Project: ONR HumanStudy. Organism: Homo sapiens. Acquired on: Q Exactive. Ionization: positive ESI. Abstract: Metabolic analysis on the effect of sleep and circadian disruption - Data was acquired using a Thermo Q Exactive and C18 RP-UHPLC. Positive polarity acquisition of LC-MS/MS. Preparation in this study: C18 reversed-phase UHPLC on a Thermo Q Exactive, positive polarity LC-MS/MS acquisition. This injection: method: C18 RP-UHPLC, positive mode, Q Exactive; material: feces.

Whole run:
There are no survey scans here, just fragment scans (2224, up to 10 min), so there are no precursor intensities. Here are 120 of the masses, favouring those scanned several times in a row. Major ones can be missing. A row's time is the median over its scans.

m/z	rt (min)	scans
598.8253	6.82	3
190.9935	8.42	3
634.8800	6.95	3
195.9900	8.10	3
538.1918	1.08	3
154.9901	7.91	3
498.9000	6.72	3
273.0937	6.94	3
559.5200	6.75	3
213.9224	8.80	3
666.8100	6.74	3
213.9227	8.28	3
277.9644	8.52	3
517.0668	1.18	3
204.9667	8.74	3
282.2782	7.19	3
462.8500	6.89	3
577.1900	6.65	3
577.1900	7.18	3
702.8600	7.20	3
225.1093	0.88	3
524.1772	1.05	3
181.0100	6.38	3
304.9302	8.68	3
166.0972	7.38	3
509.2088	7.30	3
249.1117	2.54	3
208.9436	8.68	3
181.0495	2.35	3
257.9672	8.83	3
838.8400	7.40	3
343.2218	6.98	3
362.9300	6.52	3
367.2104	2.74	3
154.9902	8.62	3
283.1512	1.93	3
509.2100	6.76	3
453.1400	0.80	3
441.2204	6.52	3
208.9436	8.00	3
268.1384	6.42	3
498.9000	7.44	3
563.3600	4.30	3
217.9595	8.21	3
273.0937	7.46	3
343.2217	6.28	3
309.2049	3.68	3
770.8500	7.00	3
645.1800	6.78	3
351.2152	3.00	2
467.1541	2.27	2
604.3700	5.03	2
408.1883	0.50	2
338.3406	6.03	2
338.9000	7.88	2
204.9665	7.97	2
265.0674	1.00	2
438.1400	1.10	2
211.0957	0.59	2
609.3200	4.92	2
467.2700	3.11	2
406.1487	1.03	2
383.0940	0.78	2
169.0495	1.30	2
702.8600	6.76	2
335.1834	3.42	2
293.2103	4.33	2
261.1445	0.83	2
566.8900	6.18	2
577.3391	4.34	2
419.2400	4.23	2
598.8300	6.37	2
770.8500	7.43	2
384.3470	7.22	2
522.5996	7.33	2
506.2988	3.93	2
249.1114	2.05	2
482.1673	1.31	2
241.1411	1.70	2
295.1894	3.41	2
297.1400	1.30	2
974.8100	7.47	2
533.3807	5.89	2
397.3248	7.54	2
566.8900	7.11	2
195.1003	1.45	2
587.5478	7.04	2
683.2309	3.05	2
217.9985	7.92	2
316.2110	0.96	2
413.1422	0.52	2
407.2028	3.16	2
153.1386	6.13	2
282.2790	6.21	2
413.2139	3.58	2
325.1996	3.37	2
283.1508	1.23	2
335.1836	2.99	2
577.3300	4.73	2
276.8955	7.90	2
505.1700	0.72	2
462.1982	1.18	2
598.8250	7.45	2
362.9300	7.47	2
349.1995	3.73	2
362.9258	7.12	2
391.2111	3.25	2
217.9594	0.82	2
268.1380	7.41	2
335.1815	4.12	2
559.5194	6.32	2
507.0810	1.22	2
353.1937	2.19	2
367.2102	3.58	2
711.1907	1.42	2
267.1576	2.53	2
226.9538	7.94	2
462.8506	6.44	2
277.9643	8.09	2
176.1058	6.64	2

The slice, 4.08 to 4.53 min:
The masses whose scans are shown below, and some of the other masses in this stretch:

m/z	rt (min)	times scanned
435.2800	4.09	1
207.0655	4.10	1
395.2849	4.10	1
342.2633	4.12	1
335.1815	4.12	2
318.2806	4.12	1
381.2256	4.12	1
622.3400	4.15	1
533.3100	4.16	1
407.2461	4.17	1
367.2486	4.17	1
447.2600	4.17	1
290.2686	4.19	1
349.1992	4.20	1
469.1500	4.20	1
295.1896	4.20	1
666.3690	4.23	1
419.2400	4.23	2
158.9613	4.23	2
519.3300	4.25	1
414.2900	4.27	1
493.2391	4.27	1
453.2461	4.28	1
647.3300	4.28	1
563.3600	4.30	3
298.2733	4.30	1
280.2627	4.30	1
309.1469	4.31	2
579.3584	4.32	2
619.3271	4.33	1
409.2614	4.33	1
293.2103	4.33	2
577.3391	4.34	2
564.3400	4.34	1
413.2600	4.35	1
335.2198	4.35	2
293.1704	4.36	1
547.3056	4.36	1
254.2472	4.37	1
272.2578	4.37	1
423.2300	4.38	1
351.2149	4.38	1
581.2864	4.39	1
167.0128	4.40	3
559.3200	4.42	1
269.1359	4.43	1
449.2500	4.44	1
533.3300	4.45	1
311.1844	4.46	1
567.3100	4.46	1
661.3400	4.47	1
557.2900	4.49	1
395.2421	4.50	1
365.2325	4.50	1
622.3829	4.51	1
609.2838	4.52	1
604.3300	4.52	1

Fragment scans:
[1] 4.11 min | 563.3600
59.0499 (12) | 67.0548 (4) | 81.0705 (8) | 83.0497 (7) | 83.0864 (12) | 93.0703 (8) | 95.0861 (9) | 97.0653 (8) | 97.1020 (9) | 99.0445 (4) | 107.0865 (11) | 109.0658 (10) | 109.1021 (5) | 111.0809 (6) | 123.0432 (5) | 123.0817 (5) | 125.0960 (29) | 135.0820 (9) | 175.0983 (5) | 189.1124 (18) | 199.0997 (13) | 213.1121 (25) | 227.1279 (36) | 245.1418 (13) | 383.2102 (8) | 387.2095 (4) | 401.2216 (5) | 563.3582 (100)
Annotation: Low-mass fragments fit 123.0817 C8H11O+, 109.1021 C8H13+, 109.0658 C7H9O+, 107.0865 C8H11+, 97.1020 C7H13+, 95.0861 C7H11+, 93.0703 C7H9+, 83.0864 C6H11+, 81.0705 C6H9+, 67.0548 C5H7+, 59.0499 C3H7O+. Formula: undetermined. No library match.

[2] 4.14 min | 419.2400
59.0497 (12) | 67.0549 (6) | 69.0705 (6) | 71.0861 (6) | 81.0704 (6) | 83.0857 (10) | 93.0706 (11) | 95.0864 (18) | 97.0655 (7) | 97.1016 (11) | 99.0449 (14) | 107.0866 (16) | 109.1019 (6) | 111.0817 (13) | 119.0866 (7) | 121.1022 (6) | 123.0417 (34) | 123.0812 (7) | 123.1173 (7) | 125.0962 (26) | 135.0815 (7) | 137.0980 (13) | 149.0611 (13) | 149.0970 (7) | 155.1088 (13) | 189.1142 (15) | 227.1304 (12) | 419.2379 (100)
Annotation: Ion formula probably C22H36NaO6+.
Annotated peaks:
419.2379: precursor
149.0970: C10H13O+
135.0815: C9H11O+
125.0962: C8H13O+
123.1173: C9H15+
123.0812: C8H11O+
123.0417: C5H8NaO2+
121.1022: C9H13+
119.0866: C9H11+
111.0817: C7H11O+
109.1019: C8H13+
107.0866: C8H11+
99.0449: C5H7O2+
97.1016: C7H13+
97.0655: C6H9O+
95.0864: C7H11+
93.0706: C7H9+
83.0857: C6H11+
81.0704: C6H9+
71.0861: C5H11+
69.0705: C5H9+
67.0549: C5H7+
59.0497: C3H7O+

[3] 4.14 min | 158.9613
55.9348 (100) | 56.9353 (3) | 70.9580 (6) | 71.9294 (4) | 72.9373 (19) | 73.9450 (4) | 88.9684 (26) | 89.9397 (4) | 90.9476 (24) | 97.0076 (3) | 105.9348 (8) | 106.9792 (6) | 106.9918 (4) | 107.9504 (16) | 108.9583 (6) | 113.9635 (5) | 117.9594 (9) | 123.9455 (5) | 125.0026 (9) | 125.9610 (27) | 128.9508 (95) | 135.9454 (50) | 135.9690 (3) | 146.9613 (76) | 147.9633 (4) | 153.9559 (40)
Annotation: Likely salt cluster ion.

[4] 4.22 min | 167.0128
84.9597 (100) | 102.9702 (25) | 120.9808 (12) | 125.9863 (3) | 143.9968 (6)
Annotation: Likely inorganic or metal-containing ion.

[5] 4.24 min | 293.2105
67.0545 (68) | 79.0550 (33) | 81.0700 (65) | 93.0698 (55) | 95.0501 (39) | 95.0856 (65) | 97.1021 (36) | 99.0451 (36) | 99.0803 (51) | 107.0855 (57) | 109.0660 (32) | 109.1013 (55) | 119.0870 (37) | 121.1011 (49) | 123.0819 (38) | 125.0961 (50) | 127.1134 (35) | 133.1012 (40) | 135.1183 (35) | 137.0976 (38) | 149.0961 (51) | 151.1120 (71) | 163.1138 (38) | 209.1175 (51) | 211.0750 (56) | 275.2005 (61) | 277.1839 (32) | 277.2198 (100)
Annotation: Mass differences fit H2O to 275.2005. Low-mass fragments fit 133.1012 C10H13+, 121.1011 C9H13+, 109.1013 C8H13+, 109.0660 C7H9O+, 107.0855 C8H11+, 99.0451 C5H7O2+, 97.1021 C7H13+, 95.0856 C7H11+, 95.0501 C6H7O+, 93.0698 C7H9+, 81.0700 C6H9+, 79.0550 C6H7+, 67.0545 C5H7+. Formula: undetermined. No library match.

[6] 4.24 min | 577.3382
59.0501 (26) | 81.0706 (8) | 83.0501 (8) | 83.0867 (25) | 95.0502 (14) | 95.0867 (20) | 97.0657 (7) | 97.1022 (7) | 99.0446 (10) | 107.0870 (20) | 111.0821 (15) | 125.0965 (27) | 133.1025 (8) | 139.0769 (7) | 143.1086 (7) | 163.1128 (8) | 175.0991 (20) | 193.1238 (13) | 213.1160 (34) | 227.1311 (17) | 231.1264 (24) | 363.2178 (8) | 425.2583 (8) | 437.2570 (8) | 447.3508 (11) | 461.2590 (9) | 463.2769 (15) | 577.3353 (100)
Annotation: Low-mass fragments fit 163.1128 C11H15O+, 97.1022 C7H13+, 97.0657 C6H9O+, 95.0867 C7H11+, 95.0502 C6H7O+, 83.0867 C6H11+, 83.0501 C5H7O+, 81.0706 C6H9+, 59.0501 C3H7O+. Formula: undetermined. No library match.

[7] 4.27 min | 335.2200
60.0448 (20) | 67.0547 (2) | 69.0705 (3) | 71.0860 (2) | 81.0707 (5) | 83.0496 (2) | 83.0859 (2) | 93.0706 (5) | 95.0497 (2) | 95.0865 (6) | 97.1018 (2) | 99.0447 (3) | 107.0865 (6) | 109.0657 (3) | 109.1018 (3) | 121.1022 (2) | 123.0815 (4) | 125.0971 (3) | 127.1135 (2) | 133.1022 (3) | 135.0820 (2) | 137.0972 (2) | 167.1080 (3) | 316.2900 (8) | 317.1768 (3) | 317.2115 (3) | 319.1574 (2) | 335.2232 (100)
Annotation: Composition C20H31O4+; not identified further.
Annotated peaks:
335.2232: precursor
317.2115: C20H29O3+ loss of H2O
137.0972: C9H13O+
133.1022: C10H13+
125.0971: C8H13O+
123.0815: C8H11O+
121.1022: C9H13+
109.1018: C8H13+
109.0657: C7H9O+
107.0865: C8H11+
99.0447: C5H7O2+
97.1018: C7H13+
95.0865: C7H11+
95.0497: C6H7O+
93.0706: C7H9+
83.0859: C6H11+
83.0496: C5H7O+
81.0707: C6H9+
71.0860: C5H11+
69.0705: C5H9+
67.0547: C5H7+

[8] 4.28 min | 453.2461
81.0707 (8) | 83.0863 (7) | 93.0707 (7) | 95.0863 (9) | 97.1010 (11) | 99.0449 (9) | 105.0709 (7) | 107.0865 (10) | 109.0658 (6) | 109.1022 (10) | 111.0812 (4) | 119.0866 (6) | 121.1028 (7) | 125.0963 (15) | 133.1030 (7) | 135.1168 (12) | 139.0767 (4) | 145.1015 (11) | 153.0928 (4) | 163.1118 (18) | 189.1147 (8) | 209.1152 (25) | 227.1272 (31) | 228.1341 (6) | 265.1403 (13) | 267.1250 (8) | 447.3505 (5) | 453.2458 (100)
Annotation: Composition C22H38NaO8+; not identified further. Another ion of the same compound would help confirm this.
Annotated peaks:
453.2458: precursor
265.1403: C13H22NaO4+
227.1272: C12H19O4+
209.1152: C10H18NaO3+
163.1118: C11H15O+
145.1015: C11H13+
135.1168: C10H15+
125.0963: C8H13O+
119.0866: C9H11+
111.0812: C7H11O+
109.1022: C8H13+
109.0658: C7H9O+
107.0865: C8H11+
105.0709: C8H9+
99.0449: C5H7O2+
97.1010: C7H13+
95.0863: C7H11+
93.0707: C7H9+
83.0863: C6H11+
81.0707: C6H9+

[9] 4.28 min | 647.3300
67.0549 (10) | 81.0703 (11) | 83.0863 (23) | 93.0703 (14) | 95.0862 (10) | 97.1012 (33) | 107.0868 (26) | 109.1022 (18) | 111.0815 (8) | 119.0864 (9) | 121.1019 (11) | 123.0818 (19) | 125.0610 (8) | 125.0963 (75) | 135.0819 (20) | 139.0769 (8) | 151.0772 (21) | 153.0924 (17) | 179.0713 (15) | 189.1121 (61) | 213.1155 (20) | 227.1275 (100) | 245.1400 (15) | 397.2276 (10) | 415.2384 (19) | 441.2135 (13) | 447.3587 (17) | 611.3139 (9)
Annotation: Low-mass fragments fit 121.1019 C9H13+, 119.0864 C9H11+, 111.0815 C7H11O+, 109.1022 C8H13+, 97.1012 C7H13+, 95.0862 C7H11+, 93.0703 C7H9+, 83.0863 C6H11+, 81.0703 C6H9+, 67.0549 C5H7+. Formula: undetermined. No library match.

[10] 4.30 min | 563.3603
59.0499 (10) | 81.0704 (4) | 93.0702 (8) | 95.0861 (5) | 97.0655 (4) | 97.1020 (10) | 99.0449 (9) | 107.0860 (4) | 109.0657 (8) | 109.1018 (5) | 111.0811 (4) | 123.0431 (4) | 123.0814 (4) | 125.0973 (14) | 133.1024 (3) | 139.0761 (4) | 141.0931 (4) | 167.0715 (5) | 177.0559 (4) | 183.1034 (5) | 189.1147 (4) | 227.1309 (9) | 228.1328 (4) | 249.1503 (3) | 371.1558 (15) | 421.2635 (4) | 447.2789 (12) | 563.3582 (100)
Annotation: Low-mass fragments fit 133.1024 C10H13+, 125.0973 C8H13O+, 123.0814 C8H11O+, 111.0811 C7H11O+, 109.1018 C8H13+, 109.0657 C7H9O+, 107.0860 C8H11+, 99.0449 C5H7O2+, 97.1020 C7H13+, 97.0655 C6H9O+, 95.0861 C7H11+, 93.0702 C7H9+, 81.0704 C6H9+, 59.0499 C3H7O+. Formula: undetermined. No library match.

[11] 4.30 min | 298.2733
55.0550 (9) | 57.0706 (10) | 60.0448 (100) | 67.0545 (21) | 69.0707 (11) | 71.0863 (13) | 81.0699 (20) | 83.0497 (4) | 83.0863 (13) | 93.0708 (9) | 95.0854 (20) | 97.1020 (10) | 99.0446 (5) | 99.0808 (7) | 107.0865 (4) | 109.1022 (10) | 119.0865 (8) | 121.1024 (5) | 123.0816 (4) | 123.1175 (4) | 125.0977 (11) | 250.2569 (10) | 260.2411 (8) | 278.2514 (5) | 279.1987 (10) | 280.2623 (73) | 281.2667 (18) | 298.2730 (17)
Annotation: Composition C18H36NO2+; not identified further.
Annotated peaks:
298.2730: precursor
280.2623: C18H34NO+ loss of H2O
123.1175: C9H15+
123.0816: C8H11O+
121.1024: C9H13+
119.0865: C9H11+
109.1022: C8H13+
107.0865: C8H11+
99.0808: C6H11O+
99.0446: C5H7O2+
97.1020: C7H13+
95.0854: C7H11+
93.0708: C7H9+
83.0863: C6H11+
81.0699: C6H9+
71.0863: C5H11+
69.0707: C5H9+
67.0545: C5H7+
60.0448: C2H6NO+
57.0706: C4H9+
55.0550: C4H7+

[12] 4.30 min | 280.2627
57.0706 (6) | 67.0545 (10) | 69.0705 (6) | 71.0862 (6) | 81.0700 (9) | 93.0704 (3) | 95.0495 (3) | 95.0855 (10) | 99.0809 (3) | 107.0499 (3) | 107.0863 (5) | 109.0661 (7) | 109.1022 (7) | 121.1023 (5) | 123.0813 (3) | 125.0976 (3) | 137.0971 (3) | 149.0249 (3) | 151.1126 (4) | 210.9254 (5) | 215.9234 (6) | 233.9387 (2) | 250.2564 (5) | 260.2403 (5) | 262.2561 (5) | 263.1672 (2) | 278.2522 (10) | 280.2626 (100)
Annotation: Ion formula probably C18H34NO+.
Annotated peaks:
280.2626: precursor
151.1126: C10H15O+
137.0971: C9H13O+
123.0813: C8H11O+
121.1023: C9H13+
109.1022: C8H13+
107.0863: C8H11+
107.0499: C7H7O+
99.0809: C6H11O+
95.0855: C7H11+
95.0495: C6H7O+
93.0704: C7H9+
81.0700: C6H9+
71.0862: C5H11+
69.0705: C5H9+
67.0545: C5H7+
57.0706: C4H9+

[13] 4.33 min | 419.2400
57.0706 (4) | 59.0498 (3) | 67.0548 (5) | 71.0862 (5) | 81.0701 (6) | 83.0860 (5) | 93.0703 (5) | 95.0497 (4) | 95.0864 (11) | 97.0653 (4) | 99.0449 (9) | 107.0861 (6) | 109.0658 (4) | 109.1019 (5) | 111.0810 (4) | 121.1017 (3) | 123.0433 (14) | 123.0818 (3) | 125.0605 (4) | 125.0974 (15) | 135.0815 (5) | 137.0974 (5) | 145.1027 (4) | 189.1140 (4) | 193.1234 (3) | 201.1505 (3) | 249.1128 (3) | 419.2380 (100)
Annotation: Ion C22H36NaO6+, likely [M+Na]+ of C22H36O6; structure open.
Annotated peaks:
419.2380: precursor
249.1128: C14H17O4+
193.1234: C12H17O2+
135.0815: C9H11O+
125.0605: C7H9O2+
123.0433: C7H7O2+
121.1017: C9H13+
111.0810: C7H11O+
109.1019: C8H13+
109.0658: C7H9O+
107.0861: C8H11+
99.0449: C5H7O2+
97.0653: C6H9O+
95.0864: C7H11+
95.0497: C6H7O+
93.0703: C7H9+
83.0860: C6H11+
81.0701: C6H9+
71.0862: C5H11+
67.0548: C5H7+
59.0498: C3H7O+
57.0706: C4H9+

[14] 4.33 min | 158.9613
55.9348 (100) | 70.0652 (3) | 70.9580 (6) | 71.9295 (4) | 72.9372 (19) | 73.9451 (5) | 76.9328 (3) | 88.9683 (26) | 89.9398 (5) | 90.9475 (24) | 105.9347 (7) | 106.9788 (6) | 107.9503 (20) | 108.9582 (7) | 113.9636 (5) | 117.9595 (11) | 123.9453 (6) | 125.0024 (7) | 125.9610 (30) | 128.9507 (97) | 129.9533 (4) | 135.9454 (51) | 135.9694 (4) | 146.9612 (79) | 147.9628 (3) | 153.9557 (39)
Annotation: Likely inorganic or metal-containing ion.

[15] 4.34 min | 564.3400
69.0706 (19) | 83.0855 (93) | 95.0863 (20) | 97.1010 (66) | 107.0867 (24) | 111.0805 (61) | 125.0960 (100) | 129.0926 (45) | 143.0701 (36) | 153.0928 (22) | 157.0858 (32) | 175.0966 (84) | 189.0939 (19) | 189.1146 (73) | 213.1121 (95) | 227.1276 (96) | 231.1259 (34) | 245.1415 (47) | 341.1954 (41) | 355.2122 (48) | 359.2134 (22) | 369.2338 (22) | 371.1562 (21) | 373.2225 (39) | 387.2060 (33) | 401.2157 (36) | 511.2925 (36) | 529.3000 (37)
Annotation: Composition C27H50NO11+; not identified further.
Annotated peaks:
529.3000: C27H45O10+ loss of H2O + NH3
511.2925: C27H43O9+ loss of 2 H2O + NH3
401.2157: C20H33O8+
373.2225: C19H33O7+
371.1562: C14H27O11+
355.2122: C19H31O6+
341.1954: C18H29O6+
245.1415: C15H19NO2+•
231.1259: C14H17NO2+•
227.1276: C12H19O4+
213.1121: C11H17O4+
189.1146: C12H15NO+•
175.0966: C8H15O4+
157.0858: C8H13O3+
143.0701: C7H11O3+
125.0960: C8H13O+
111.0805: C7H11O+
107.0867: C8H11+
97.1010: C7H13+
95.0863: C7H11+
83.0855: C6H11+
69.0706: C5H9+

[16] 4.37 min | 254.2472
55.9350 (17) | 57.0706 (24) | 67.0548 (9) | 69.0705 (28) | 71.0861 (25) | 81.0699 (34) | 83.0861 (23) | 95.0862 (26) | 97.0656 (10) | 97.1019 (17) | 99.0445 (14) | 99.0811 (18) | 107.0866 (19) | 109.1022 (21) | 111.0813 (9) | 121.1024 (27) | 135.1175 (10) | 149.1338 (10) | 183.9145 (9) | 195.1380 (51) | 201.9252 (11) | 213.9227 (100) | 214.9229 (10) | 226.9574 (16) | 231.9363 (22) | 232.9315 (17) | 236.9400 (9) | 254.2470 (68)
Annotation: Composition C16H32NO+; not identified further. Another ion of the same compound would help confirm this.
Annotated peaks:
254.2470: precursor
135.1175: C10H15+
121.1024: C9H13+
111.0813: C7H11O+
109.1022: C8H13+
107.0866: C8H11+
99.0811: C6H11O+
97.1019: C7H13+
97.0656: C6H9O+
95.0862: C7H11+
83.0861: C6H11+
81.0699: C6H9+
71.0861: C5H11+
69.0705: C5H9+
67.0548: C5H7+
57.0706: C4H9+

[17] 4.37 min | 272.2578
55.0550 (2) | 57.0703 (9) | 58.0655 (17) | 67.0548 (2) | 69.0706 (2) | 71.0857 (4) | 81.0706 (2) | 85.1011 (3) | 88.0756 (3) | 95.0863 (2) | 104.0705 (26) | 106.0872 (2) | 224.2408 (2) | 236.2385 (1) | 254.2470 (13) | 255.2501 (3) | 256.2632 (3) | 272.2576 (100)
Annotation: Tentatively 2-(Dodecyldimethylammonio)acetate, CCCCCCCCCCCC[N+](C)(C)CC(=O)[O-] or a related isomer (C16H33NO2, [M+H]+).
Annotated peaks:
272.2576: precursor
254.2470: C16H32NO+ loss of H2O
236.2385: C16H30N+ loss of 2 H2O
106.0872: C4H12NO2+
104.0705: C4H10NO2+
95.0863: C7H11+
88.0756: C4H10NO+
85.1011: C6H13+
81.0706: C6H9+
71.0857: C5H11+
69.0706: C5H9+
67.0548: C5H7+
58.0655: C3H8N+
57.0703: C4H9+
55.0550: C4H7+

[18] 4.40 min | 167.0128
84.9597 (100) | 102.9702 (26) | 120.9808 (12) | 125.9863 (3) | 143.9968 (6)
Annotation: Likely inorganic or metal-containing ion.

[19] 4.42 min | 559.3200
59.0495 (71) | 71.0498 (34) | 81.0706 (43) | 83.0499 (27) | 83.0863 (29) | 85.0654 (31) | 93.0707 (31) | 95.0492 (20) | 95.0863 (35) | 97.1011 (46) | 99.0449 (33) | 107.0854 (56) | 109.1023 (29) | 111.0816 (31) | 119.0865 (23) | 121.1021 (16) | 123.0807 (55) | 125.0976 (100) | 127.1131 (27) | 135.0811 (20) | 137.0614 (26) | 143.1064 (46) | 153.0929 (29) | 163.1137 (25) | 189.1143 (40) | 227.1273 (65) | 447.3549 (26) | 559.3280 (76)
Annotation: Low-mass fragments fit 135.0811 C9H11O+, 121.1021 C9H13+, 119.0865 C9H11+, 111.0816 C7H11O+, 109.1023 C8H13+, 107.0854 C8H11+, 99.0449 C5H7O2+, 97.1011 C7H13+, 95.0863 C7H11+, 93.0707 C7H9+, 85.0654 C5H9O+, 83.0863 C6H11+, 83.0499 C5H7O+, 81.0706 C6H9+, 71.0498 C4H7O+, 59.0495 C3H7O+. Formula: undetermined. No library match.

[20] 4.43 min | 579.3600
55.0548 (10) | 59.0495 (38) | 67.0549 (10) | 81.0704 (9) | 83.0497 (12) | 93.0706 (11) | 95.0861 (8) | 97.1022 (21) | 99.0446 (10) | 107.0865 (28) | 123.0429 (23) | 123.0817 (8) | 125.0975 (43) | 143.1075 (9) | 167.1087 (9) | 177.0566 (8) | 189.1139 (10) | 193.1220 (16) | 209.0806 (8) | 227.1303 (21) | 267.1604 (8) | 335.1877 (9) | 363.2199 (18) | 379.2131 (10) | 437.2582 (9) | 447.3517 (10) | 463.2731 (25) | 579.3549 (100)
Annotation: Low-mass fragments fit 143.1075 C8H15O2+, 123.0817 C8H11O+, 107.0865 C8H11+, 99.0446 C5H7O2+, 97.1022 C7H13+, 95.0861 C7H11+, 93.0706 C7H9+, 81.0704 C6H9+, 67.0549 C5H7+, 59.0495 C3H7O+, 55.0548 C4H7+. Formula: undetermined. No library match.

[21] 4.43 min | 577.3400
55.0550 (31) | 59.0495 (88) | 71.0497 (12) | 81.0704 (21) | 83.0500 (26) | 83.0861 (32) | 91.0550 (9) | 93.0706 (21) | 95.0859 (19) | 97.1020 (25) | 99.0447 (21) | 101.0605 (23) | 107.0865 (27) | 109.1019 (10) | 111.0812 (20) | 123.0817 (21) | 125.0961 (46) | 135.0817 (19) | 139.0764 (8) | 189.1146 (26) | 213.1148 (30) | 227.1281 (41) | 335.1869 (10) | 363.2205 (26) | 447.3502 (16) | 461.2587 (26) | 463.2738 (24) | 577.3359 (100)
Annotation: Low-mass fragments fit 135.0817 C9H11O+, 111.0812 C7H11O+, 109.1019 C8H13+, 107.0865 C8H11+, 101.0605 C5H9O2+, 99.0447 C5H7O2+, 97.1020 C7H13+, 95.0859 C7H11+, 93.0706 C7H9+, 91.0550 C7H7+, 83.0861 C6H11+, 83.0500 C5H7O+, 81.0704 C6H9+, 59.0495 C3H7O+, 55.0550 C4H7+. Formula: undetermined. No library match.

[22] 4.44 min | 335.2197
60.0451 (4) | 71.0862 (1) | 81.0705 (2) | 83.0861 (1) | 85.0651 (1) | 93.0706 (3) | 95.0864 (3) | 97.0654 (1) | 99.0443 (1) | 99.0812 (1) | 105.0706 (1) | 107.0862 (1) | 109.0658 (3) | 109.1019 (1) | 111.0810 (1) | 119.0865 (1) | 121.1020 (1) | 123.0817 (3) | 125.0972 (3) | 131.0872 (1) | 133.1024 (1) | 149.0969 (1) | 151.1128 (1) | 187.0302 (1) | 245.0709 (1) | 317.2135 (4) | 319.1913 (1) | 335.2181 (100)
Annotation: Ion formula probably C18H32NaO4+.
Annotated peaks:
335.2181: precursor
151.1128: C10H15O+
149.0969: C10H13O+
133.1024: C10H13+
125.0972: C8H13O+
121.1020: C9H13+
119.0865: C9H11+
111.0810: C7H11O+
109.1019: C8H13+
109.0658: C7H9O+
107.0862: C8H11+
105.0706: C8H9+
99.0812: C6H11O+
99.0443: C5H7O2+
97.0654: C6H9O+
95.0864: C7H11+
93.0706: C7H9+
85.0651: C5H9O+
83.0861: C6H11+
81.0705: C6H9+
71.0862: C5H11+

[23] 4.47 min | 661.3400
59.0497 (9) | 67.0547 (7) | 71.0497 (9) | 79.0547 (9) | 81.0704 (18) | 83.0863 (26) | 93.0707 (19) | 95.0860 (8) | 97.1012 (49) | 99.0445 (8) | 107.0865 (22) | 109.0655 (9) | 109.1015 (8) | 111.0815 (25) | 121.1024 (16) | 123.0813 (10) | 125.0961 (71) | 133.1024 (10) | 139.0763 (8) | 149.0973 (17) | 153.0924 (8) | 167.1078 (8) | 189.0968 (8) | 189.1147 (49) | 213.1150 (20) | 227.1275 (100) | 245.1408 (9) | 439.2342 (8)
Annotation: Ion formula probably C32H53O14+.
Annotated peaks:
439.2342: C23H35O8+
227.1275: C12H19O4+
167.1078: C10H15O2+
139.0763: C8H11O2+
133.1024: C10H13+
125.0961: C8H13O+
123.0813: C8H11O+
121.1024: C9H13+
111.0815: C7H11O+
109.1015: C8H13+
109.0655: C7H9O+
107.0865: C8H11+
99.0445: C5H7O2+
97.1012: C7H13+
95.0860: C7H11+
93.0707: C7H9+
83.0863: C6H11+
81.0704: C6H9+
79.0547: C6H7+
71.0497: C4H7O+
67.0547: C5H7+
59.0497: C3H7O+

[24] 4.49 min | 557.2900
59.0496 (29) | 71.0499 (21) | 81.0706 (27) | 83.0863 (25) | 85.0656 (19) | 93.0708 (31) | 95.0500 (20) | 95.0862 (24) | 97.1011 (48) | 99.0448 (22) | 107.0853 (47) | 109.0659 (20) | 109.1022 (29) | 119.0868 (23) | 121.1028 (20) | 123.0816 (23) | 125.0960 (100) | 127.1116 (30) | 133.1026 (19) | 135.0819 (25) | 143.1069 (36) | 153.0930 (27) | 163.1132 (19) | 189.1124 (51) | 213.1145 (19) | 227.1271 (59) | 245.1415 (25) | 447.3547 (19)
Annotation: Low-mass fragments fit 123.0816 C8H11O+, 109.1022 C8H13+, 109.0659 C7H9O+, 107.0853 C8H11+, 99.0448 C5H7O2+, 97.1011 C7H13+, 95.0862 C7H11+, 95.0500 C6H7O+, 93.0708 C7H9+, 85.0656 C5H9O+, 83.0863 C6H11+, 81.0706 C6H9+, 71.0499 C4H7O+, 59.0496 C3H7O+. Formula: undetermined. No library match.

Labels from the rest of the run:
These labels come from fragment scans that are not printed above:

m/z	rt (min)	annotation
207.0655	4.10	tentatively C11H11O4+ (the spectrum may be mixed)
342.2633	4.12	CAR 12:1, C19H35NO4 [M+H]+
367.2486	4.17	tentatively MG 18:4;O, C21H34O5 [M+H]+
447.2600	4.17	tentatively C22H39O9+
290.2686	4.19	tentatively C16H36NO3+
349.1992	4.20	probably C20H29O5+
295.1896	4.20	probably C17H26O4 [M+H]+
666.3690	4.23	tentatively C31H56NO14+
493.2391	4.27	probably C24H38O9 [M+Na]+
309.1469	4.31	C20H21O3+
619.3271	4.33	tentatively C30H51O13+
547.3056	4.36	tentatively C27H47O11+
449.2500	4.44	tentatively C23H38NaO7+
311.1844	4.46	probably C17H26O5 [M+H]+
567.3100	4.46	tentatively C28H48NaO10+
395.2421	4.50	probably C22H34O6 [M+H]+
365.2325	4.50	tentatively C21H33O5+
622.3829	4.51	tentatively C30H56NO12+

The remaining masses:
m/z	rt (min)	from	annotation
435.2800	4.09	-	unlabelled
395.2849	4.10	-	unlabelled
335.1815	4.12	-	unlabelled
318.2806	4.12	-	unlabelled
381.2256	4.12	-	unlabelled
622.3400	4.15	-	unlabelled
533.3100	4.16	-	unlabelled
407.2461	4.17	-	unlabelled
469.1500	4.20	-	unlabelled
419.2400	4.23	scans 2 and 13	probably C22H36O6 [M+Na]+
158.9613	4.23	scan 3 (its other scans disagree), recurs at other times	probably a salt cluster ion (perhaps background, or a peak's tail)
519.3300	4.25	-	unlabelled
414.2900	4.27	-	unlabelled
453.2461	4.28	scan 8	probably C22H38NaO8+
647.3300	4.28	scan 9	unlabelled
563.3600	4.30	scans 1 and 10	unlabelled
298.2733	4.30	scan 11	C18H36NO2+
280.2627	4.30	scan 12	tentatively C18H34NO+
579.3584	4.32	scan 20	unlabelled
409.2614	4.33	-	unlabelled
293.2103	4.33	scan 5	unlabelled
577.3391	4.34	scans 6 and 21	unlabelled
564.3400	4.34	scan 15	C27H50NO11+
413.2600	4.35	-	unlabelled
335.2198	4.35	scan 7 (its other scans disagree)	C20H31O4+
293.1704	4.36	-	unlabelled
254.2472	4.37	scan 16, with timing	probably [M+H-H2O]+ of the molecule that gives 272.2578 (tentatively 2-(Dodecyldimethylammonio)acetate or an isomer), usually a lab contaminant
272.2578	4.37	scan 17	tentatively 2-(Dodecyldimethylammonio)acetate or an isomer, C16H33NO2 [M+H]+, usually a lab contaminant
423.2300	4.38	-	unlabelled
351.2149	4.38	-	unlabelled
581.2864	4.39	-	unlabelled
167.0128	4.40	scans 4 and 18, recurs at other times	probably an inorganic or metal-containing ion (perhaps background, or a peak's tail)
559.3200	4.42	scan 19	unlabelled
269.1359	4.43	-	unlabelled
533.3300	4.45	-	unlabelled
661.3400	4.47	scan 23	tentatively C32H53O14+
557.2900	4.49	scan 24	unlabelled
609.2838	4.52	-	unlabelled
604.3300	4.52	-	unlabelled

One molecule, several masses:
- At 4.37 min, 2 masses probably come from one molecule, tentatively 2-(Dodecyldimethylammonio)acetate or an isomer (C16H33NO2), usually a lab contaminant: 272.2578 [M+H]+ and 254.2472 [M+H-H2O]+.